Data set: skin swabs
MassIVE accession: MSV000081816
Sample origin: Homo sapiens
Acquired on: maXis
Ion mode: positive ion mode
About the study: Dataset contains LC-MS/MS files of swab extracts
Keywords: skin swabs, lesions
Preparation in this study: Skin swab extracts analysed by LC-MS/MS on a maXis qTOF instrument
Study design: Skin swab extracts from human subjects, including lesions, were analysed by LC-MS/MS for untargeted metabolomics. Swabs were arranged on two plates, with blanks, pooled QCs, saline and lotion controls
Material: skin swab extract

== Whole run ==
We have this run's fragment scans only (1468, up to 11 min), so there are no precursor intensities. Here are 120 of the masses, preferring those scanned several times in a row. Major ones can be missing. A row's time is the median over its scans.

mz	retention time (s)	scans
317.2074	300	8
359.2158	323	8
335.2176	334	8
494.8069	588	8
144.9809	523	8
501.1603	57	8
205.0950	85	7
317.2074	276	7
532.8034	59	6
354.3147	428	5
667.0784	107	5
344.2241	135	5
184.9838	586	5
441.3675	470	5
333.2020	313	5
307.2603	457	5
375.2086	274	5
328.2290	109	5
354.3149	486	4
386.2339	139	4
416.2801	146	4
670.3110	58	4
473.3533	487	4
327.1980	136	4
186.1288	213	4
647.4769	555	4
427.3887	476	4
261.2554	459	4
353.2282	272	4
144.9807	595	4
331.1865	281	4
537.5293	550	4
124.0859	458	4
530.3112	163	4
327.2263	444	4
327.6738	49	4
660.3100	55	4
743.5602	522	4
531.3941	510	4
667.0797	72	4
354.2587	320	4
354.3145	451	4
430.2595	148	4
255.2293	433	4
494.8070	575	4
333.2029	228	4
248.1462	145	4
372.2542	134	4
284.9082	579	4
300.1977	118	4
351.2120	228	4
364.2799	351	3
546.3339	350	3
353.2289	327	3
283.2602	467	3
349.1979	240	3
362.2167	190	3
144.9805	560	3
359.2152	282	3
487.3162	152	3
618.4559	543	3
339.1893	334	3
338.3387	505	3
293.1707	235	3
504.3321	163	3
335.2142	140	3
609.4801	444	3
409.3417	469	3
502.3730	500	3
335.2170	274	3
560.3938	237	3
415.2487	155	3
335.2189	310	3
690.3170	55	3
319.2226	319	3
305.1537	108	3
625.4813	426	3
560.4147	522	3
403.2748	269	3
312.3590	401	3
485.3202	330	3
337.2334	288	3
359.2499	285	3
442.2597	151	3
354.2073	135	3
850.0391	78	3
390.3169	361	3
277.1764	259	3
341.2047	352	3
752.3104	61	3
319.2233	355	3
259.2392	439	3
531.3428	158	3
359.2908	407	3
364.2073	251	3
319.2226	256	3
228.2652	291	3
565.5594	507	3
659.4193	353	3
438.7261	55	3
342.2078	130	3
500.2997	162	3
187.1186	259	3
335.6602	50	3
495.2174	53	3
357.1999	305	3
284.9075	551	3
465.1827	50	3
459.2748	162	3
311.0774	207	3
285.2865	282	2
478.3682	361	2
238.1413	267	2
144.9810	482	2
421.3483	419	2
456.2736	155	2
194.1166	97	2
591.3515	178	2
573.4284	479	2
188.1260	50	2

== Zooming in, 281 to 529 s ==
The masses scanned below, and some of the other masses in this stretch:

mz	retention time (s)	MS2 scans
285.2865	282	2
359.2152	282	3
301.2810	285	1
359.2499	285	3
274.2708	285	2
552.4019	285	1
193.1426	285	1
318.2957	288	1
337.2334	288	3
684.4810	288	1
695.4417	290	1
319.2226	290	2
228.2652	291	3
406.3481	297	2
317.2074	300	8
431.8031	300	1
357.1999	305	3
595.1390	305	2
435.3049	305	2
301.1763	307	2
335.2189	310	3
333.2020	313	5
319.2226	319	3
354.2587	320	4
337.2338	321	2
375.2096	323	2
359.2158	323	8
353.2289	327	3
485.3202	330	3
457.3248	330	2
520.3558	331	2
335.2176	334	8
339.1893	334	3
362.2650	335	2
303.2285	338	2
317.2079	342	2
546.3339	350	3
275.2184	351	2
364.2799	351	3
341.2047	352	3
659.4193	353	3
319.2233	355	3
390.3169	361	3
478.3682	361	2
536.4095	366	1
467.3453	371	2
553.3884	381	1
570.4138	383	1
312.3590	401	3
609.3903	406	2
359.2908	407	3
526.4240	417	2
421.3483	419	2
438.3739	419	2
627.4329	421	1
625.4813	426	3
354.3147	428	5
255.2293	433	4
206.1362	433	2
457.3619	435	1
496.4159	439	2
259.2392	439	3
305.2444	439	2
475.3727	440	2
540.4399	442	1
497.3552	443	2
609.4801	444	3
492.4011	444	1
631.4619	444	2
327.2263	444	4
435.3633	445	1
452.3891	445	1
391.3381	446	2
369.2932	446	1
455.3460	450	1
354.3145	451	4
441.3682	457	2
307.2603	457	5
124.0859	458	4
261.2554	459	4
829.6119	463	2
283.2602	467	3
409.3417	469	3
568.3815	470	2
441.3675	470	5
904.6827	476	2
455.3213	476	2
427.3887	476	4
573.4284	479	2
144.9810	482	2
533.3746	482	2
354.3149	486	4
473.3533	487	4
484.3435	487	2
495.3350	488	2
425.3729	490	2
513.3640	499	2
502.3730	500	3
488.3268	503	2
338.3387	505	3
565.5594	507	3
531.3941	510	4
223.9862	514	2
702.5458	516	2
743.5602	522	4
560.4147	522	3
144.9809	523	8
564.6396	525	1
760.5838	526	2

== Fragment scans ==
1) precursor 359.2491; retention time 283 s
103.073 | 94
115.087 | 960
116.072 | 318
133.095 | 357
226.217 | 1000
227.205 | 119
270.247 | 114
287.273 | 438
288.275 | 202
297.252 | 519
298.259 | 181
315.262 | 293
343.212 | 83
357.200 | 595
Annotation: Likely formula C18H34N2O5 ([M+H]+, ion C18H35N2O5+). Likely class: Carboxylic acids and derivatives. This scan alone may not settle the call.
Fragment ions: 115.087 = C5H11N2O+; 116.072 = C5H10NO2+; 226.217 = C14H28NO+; 297.252 = C17H33N2O2+; 315.262 = C17H35N2O3+

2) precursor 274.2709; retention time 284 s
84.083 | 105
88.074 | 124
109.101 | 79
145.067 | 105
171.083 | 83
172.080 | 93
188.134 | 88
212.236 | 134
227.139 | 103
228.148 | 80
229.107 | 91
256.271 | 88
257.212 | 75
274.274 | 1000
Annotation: Tentative composition C16H36NO2+. This scan alone may not settle the call.

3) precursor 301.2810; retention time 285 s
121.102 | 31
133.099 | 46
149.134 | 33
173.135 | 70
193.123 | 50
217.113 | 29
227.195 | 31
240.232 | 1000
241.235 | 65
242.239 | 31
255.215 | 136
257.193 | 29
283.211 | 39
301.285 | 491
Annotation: [M+H]+ of C17H36N2O2; a weak lead is lauramidopropyl dimethylamine oxide, CCCCCCCCCCCC(=O)NCCC[N+](C)(C)[O-] or something close to it. Likely class: Fatty Acyls. This scan alone may not settle the call.
Fragment ions: 133.099 = C10H13+; 240.232 = C15H30NO+; 301.285 = precursor

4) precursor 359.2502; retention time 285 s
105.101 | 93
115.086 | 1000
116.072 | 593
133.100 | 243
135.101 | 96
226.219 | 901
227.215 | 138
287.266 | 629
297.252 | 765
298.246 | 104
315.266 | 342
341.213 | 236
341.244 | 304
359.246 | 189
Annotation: Likely formula C18H34N2O5 ([M+H]+, ion C18H35N2O5+). Likely class: Carboxylic acids and derivatives. This scan alone may not settle the call.
Fragment ions: 105.101 = C4H13N2O+; 115.086 = C5H11N2O+; 116.072 = C5H10NO2+; 133.100 = C10H13+; 135.101 = C6H15O3+; 226.219 = C14H28NO+; 287.266 = C16H35N2O2+; 297.252 = C17H33N2O2+; 315.266 = C17H35N2O3+; 341.244 = C18H33N2O4+

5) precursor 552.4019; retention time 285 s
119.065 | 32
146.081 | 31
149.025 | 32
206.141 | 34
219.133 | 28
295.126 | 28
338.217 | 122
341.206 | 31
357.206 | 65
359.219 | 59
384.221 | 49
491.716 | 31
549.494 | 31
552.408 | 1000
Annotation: Small ions: 146.081 C6H12NO3+.

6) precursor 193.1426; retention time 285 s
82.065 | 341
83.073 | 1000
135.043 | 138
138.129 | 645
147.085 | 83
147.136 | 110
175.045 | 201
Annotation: Mass differences fit CH2O2 to 147.136. Small ions: 147.136 C8H19O2+. Tentative formulas, best first: C10H17N4+ 0.15.

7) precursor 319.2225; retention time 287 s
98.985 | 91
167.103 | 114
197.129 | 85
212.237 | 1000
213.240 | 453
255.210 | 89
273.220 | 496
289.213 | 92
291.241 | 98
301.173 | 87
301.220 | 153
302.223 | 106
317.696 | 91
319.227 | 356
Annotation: Ion formula C20H31O3+; adduct and structure open. This scan alone may not settle the call.

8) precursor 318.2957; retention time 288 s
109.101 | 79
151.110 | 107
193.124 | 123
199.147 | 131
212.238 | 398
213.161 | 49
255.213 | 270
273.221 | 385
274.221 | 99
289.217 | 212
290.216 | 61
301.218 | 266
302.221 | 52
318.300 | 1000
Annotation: Tentative composition C18H40NO3+.

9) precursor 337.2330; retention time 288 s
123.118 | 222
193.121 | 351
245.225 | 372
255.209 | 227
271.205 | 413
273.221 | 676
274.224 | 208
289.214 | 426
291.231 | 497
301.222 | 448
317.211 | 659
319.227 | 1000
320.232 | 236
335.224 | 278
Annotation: Ion formula C20H33O4+; adduct and structure open. This scan alone may not settle the call.
Fragment ions: 123.118 = C9H15+; 193.121 = C12H17O2+; 245.225 = C18H29+; 255.209 = C19H27+; 271.205 = C19H27O+; 273.221 = C19H29O+; 289.214 = C19H29O2+; 291.231 = C19H31O2+; 319.227 = C20H31O3+

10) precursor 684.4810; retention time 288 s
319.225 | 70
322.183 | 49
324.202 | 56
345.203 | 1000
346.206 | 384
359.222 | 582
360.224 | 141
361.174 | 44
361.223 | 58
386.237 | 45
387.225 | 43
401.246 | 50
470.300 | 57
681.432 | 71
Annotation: Tentative formulas, best first: C34H71NO10P+ 0.24.

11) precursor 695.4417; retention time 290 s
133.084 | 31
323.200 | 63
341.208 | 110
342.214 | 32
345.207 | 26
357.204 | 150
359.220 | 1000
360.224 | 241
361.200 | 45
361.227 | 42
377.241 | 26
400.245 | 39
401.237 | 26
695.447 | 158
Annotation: Ion formula C40H64NaO8+; adduct and structure open.

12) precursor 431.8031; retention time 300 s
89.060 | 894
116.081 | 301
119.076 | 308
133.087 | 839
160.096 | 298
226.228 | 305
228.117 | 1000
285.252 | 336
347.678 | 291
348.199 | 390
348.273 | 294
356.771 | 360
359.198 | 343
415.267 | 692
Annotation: Mass differences fit C2H5NO2 to 356.771. Small ions: 89.060 C4H9O2+. Often a marker: 89.060 (polyethylene glycol unit); isomers are possible.

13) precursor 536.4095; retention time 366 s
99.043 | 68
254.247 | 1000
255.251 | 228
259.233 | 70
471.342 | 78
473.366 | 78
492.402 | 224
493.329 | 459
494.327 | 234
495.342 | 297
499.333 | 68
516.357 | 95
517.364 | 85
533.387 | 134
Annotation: Unassigned.

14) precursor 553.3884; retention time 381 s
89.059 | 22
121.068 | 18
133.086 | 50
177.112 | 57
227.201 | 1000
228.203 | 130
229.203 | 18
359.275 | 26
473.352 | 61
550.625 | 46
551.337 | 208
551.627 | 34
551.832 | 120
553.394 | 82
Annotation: Likely formula C28H56O10 ([M+H]+, ion C28H57O10+).
Structure candidates for C28H56O10 [M+H]+, most likely first: 0.46 CCCCCCCCCCCC(=O)OCCOCCOCCOCCOCCOCCOCCOCCO; 0.54 not listed
Fragment ions: 133.086 = C6H13O3+; 177.112 = C8H17O4+; 227.201 = C14H27O2+; 473.352 = C26H49O7+; 553.394 = precursor

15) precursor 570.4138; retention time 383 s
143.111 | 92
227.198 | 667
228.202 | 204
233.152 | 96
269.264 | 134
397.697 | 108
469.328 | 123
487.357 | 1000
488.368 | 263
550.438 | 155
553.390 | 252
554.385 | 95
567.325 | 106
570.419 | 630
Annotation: Comes out with scan 14, and together they fit one molecule, C28H56O10, as [M+H]+ there and [M+NH4]+ here. [M+NH4]+ of C28H56O10; a weak lead is CCCCCCCCCCCC(=O)OCCOCCOCCOCCOCCOCCOCCOCCO or something close to it. This scan alone may not settle the call.
Fragment ions: 227.198 = C14H27O2+; 233.152 = C15H21O2+; 487.357 = C27H51O7+; 553.390 = C28H57O10+; 554.385 = C27H56NO10+; 570.419 = precursor

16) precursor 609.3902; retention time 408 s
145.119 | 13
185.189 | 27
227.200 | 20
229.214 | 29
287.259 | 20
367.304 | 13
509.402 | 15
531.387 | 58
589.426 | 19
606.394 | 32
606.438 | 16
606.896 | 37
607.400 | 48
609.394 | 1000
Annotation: Not annotated.

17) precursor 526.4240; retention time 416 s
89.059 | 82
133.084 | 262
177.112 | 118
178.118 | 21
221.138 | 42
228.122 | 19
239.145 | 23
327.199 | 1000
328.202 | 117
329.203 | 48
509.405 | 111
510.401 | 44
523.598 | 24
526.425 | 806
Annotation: Ion formula C27H60NO8+; adduct and structure open. Likely class: Organooxygen compounds.
Fragment ions: 327.199 = C14H31O8+; 509.405 = C27H57O8+; 510.401 = C26H56NO8+; 526.425 = precursor

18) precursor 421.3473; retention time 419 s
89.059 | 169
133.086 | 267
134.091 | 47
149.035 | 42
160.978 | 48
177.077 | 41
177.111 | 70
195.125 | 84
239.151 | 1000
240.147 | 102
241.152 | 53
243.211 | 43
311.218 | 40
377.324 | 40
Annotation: Likely formula C23H48O6 ([M+H]+, ion C23H49O6+). Likely class: Organooxygen compounds.
Structure candidates for C23H48O6 [M+H]+, most likely first: 0.46 2-[2-[2-[2-(2-tridecoxyethoxy)ethoxy]ethoxy]ethoxy]ethanol, CCCCCCCCCCCCCOCCOCCOCCOCCOCCO; 0.04 CC(C)CC(C)CC(C)CC(C)COCCOCCOCCOCCOCCO; 0.03 CC(C)CC(C)CCCC(C)CCOCCOCCOCCOCCOCCO; 0.47 not listed
Fragment ions: 177.077 = C7H13O5+; 239.151 = C10H23O6+

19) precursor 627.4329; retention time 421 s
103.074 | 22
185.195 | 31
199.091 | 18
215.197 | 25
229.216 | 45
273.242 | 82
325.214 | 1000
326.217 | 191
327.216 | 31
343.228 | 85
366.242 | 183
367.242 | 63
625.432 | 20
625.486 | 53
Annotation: Ion formula C40H60NaO4+; adduct and structure open.
Fragment ions: 229.216 = C14H29O2+; 273.242 = C16H33O3+; 343.228 = C22H31O3+

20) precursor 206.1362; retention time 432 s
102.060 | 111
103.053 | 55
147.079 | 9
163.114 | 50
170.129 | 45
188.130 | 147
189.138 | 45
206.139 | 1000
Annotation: Likely formula C9H19NO4 ([M+H]+, ion C9H20NO4+). This scan alone may not settle the call.
Structure candidates for C9H19NO4 [M+H]+, most likely first: 0.35 Dexpanthenol, CC(C)(CO)C(O)C(=O)NCCCO; 0.65 not listed
Fragment ions: 103.053 = C8H7+; 188.130 = C9H18NO3+; 206.139 = precursor

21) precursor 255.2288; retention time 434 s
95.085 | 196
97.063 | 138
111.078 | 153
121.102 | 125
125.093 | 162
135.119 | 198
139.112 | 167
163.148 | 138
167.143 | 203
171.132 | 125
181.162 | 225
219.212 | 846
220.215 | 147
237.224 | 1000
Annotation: Ion formula C16H31O2+; adduct and structure open. This scan alone may not settle the call. Some main peaks are unassigned, so the spectrum may be mixed.

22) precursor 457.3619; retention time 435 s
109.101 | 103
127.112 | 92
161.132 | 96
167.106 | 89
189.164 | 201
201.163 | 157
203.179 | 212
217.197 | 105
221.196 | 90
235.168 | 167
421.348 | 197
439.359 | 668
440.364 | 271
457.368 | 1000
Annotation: Tentative composition C30H49O3+. This scan alone may not settle the call.
Fragment ions: 109.101 = C8H13+; 127.112 = C8H15O+; 161.132 = C12H17+; 167.106 = C10H15O2+; 189.164 = C14H21+; 201.163 = C15H21+; 203.179 = C15H23+; 217.197 = C16H25+; 235.168 = C15H23O2+; 421.348 = C30H45O+; 439.359 = C30H47O2+; 457.368 = precursor

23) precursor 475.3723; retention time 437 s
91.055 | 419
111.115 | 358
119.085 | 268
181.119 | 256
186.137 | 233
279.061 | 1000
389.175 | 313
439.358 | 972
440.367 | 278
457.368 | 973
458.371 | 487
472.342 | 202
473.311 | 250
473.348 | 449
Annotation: Tentative composition C30H51O4+. This scan alone may not settle the call. Some main peaks are unassigned, so the spectrum may be mixed.

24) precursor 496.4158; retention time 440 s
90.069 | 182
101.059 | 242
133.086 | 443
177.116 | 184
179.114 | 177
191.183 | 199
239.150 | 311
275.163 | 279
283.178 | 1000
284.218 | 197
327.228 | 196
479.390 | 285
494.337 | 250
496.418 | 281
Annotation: Ion formula C26H58NO7+; adduct and structure open. This scan alone may not settle the call.

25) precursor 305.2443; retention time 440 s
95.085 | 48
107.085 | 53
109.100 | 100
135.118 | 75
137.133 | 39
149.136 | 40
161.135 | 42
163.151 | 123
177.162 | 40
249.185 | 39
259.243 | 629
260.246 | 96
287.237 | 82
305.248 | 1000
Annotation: Tentative composition C20H33O2+.
Fragment ions: 95.085 = C7H11+; 107.085 = C8H11+; 109.100 = C8H13+; 135.118 = C10H15+; 137.133 = C10H17+; 177.162 = C13H21+; 249.185 = C16H25O2+; 259.243 = C19H31+; 287.237 = C20H31O+; 305.248 = precursor

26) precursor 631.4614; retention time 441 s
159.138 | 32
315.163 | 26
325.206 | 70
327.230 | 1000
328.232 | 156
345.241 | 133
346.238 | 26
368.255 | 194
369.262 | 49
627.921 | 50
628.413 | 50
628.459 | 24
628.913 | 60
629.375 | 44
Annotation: Tentative composition C40H64NaO4+. This scan alone may not settle the call.

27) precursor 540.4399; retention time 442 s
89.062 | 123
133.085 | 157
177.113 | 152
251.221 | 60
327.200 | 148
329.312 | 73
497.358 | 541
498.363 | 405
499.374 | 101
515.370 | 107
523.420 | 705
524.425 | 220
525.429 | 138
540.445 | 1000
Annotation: Tentative composition C28H62NO8+. This scan alone may not settle the call.

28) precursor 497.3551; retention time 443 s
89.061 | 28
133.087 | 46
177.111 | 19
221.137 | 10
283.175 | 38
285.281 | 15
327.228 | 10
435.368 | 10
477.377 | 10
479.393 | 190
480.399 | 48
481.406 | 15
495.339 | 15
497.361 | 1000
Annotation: Tentative composition C30H50NaO4+. Another ion of the same compound would help confirm this.

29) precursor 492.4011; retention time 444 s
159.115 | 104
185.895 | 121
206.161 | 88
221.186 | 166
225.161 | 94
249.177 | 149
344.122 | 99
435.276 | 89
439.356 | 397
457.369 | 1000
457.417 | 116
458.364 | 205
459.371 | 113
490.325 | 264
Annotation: Tentative composition C30H54NO4+. This scan alone may not settle the call.
Fragment ions: 225.161 = C17H21+; 439.356 = C30H47O2+; 457.369 = C30H49O3+; 458.364 = C29H48NO3+

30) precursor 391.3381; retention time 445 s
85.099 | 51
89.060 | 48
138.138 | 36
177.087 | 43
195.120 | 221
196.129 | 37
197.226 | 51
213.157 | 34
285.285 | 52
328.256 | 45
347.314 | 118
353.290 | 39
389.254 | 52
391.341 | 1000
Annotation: Tentative composition C22H47O5+. This scan alone may not settle the call.

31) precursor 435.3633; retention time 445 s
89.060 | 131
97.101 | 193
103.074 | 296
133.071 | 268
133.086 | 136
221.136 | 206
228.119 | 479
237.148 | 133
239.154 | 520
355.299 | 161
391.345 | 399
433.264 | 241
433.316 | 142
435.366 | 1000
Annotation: Tentative composition C24H51O6+. This scan alone may not settle the call.

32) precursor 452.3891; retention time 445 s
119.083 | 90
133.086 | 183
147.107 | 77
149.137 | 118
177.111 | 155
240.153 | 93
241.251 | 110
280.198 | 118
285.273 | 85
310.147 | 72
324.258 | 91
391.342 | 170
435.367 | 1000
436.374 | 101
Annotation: Likely formula C24H50O6 ([M+NH4]+, ion C24H54NO6+). This scan alone may not settle the call.
Structure candidates for C24H50O6 [M+NH4]+, most likely first: 0.38 CCCCCCCCCCCCCCOCCOCCOCCOCCOCCO; 0.62 not listed
Fragment ions: 241.251 = C16H33O+; 391.342 = C22H47O5+; 435.367 = C24H51O6+

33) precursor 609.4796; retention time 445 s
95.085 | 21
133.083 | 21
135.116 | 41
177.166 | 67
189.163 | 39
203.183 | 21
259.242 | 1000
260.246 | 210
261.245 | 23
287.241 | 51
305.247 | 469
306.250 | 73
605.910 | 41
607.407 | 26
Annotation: Tentative composition C40H65O4+. This scan alone may not settle the call.
Structure candidates for C20H32O2 [2M+H]+, most likely first: 0.25 8(14)-Abietenic acid, CC(C)C1C=C2CCC3C(C)(C(=O)O)CCCC3(C)C2CC1; 0.08 Dihydroisopimaric acid, CCC1(C)CCC2C(=CCC3C(C)(C(=O)O)CCCC23C)C1; 0.05 CC(C)C1CCC2(C)C(CCC3C4(C)CCCC32OC4=O)C1; 0.62 not listed
Fragment ions: 135.116 = C10H15+; 259.242 = C19H31+; 305.247 = C20H33O2+

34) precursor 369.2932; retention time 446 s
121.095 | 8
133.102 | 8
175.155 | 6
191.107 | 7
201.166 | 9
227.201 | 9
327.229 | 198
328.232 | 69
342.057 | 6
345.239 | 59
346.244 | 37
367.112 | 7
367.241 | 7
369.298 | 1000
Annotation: Tentative composition C20H42NaO4+. Another ion of the same compound would help confirm this.

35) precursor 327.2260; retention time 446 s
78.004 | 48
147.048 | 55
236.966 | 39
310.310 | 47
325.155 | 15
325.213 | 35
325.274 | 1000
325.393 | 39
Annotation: Tentative composition C20H32NaO2+. Another ion of the same compound would help confirm this.

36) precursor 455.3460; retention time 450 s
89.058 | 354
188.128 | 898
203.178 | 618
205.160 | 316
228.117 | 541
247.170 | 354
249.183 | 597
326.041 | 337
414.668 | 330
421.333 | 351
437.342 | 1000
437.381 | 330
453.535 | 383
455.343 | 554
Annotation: Small ions: 89.058 C4H9O2+. Often a marker: 89.058 (polyethylene glycol unit); isomers are possible.

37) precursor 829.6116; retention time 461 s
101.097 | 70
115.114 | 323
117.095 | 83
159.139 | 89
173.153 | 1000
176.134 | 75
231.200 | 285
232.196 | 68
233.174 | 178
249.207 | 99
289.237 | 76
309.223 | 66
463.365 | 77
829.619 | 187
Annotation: No confident match or formula.

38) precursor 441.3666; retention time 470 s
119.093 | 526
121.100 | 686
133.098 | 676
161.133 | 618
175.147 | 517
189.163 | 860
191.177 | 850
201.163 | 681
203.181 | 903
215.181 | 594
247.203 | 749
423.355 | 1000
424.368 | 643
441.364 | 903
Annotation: C25H49N2O4+ fits the precursor's mass; [M+H]+ of C25H48N2O4. Structure not assigned.
Fragment ions: 121.100 = C9H13+; 133.098 = C5H13N2O2+; 161.133 = C12H17+; 175.147 = C13H19+; 189.163 = C14H21+; 201.163 = C15H21+; 203.181 = C15H23+; 215.181 = C16H23+; 247.203 = C12H27N2O3+; 423.355 = C25H47N2O3+; 441.364 = precursor

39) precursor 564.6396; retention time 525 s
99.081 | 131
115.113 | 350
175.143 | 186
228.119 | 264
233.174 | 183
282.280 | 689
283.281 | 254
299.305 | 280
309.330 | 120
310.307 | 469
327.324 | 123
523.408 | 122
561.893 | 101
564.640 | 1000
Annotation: Small ions: 115.113 C7H15O+.

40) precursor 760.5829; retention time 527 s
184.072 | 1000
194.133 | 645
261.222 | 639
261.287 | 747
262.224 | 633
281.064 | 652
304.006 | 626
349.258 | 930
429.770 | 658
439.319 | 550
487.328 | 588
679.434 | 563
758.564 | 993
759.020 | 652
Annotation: phosphatidylcholine; PC 34:1; C42H82NO8P; [M+H]+. Only the total of carbons and double bonds is known.
Fragment ions: 184.072 = C5H15NO4P+; 261.222 = C18H29O+; 439.319 = C22H48O6P+

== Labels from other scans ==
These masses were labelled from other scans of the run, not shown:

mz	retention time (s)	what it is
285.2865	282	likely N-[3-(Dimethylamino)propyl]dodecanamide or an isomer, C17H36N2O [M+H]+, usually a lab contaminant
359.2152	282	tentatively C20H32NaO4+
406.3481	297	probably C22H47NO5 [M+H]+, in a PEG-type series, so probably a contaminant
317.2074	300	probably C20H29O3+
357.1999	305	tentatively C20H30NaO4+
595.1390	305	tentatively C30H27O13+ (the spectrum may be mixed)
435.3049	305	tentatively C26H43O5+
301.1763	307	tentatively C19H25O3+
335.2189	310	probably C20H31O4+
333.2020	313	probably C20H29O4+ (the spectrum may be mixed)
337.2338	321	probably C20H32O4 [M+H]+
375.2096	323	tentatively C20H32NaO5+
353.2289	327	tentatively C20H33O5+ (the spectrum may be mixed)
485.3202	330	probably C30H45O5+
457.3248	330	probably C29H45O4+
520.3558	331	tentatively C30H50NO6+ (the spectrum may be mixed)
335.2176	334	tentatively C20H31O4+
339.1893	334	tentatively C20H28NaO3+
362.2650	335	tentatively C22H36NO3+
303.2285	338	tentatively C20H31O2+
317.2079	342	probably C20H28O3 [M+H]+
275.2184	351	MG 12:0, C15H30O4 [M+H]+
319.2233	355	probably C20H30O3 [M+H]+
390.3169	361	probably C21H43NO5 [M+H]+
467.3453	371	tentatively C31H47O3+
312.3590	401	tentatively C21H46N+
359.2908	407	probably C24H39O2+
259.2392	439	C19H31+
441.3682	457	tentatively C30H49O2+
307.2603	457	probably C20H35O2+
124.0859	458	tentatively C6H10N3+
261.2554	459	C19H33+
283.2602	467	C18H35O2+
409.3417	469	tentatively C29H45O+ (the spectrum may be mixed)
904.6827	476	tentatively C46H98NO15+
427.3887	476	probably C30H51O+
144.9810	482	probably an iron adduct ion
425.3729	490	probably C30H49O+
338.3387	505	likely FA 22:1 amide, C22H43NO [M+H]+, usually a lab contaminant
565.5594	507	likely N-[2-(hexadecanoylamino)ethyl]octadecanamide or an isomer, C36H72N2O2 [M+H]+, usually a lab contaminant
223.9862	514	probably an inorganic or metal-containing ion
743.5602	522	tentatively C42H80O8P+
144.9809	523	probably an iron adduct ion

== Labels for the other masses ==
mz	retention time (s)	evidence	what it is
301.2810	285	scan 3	tentatively lauramidopropyl dimethylamine oxide or an isomer, C17H36N2O2 [M+H]+, usually a lab contaminant
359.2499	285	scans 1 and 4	probably C18H34N2O5 [M+H]+
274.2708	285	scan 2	tentatively C16H36NO2+
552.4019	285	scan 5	no label
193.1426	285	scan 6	no label
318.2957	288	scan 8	tentatively C18H40NO3+
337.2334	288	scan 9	probably C20H33O4+
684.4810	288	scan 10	no label
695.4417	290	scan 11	C40H64NaO8+
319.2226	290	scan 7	probably C20H31O3+
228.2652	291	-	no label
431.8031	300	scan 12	no label
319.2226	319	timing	probably [M+H-H2O]+ of the molecule that gives 337.2338 (C20H32O4)
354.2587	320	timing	probably [M+NH4]+ of the molecule that gives 337.2338 (C20H32O4)
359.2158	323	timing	probably [M+Na]+ of the molecule that gives 337.2338 (C20H32O4)
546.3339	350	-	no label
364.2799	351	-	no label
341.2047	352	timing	probably [M+Na]+ of the molecule that gives 319.2233 (C20H30O3)
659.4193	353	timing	probably [2M+Na]+ of the molecule that gives 319.2233 (C20H30O3)
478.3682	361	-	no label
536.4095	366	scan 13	no label
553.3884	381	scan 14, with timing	probably [M+H]+ of the molecule that gives 570.4138 (tentatively CCCCCCCCCCCC(=O)OCCOCCOCCOCCOCCOCCOCCOCCO or an isomer), usually a lab contaminant
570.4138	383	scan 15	tentatively CCCCCCCCCCCC(=O)OCCOCCOCCOCCOCCOCCOCCOCCO or an isomer, C28H56O10 [M+NH4]+, usually a lab contaminant
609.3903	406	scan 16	no label
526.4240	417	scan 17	C27H60NO8+
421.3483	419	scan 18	probably C23H48O6 [M+H]+
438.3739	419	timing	probably [M+NH4]+ of the molecule that gives 421.3483 (C23H48O6)
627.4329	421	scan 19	C40H60NaO4+
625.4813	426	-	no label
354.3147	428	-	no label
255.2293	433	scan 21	probably C16H31O2+ (the spectrum may be mixed)
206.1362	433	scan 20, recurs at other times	probably C9H19NO4 [M+H]+ (perhaps background, or a peak's tail)
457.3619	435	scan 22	tentatively C30H49O3+
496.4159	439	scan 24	probably C26H58NO7+
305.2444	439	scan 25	tentatively C20H33O2+
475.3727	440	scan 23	tentatively C30H51O4+ (the spectrum may be mixed)
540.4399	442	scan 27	tentatively C28H62NO8+
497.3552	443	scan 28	tentatively C30H50NaO4+
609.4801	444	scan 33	tentatively C40H65O4+
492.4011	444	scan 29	tentatively C30H54NO4+
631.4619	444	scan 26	tentatively C40H64NaO4+
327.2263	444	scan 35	tentatively C20H32NaO2+
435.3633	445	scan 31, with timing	probably [M+H]+ of the molecule that gives 452.3891 (C24H50O6)
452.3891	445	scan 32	probably C24H50O6 [M+NH4]+
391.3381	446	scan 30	tentatively C22H47O5+
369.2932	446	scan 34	tentatively C20H42NaO4+
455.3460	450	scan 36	no label
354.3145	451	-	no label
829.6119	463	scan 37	no label
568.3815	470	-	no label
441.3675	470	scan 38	probably C25H48N2O4 [M+H]+
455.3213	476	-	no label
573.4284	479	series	likely an ethoxylated polymer, one of a series 44.026 Da apart in neutral mass
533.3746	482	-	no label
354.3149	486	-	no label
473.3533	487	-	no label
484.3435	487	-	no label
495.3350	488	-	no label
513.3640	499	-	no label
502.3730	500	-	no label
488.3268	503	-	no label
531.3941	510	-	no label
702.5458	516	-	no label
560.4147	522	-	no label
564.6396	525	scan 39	no label
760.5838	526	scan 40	PC 34:1, C42H82NO8P [M+H]+

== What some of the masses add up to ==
- At 321 s, 4 masses probably come from one molecule, C20H32O4: 337.2338 [M+H]+, 359.2158 [M+Na]+, 354.2587 [M+NH4]+ and 319.2226 [M+H-H2O]+.
- At 355 s, 3 masses probably come from one molecule, C20H30O3: 319.2233 [M+H]+, 341.2047 [M+Na]+ and 659.4193 [2M+Na]+.
- At 383 s, 2 masses probably come from one molecule, tentatively CCCCCCCCCCCC(=O)OCCOCCOCCOCCOCCOCCOCCOCCO or an isomer (C28H56O10), usually a lab contaminant: 570.4138 [M+NH4]+ and 553.3884 [M+H]+.
- At 419 s, 2 masses probably come from one molecule, C23H48O6: 421.3483 [M+H]+ and 438.3739 [M+NH4]+.
- At 445 s, 2 masses probably come from one molecule, C24H50O6: 452.3891 [M+NH4]+ and 435.3633 [M+H]+.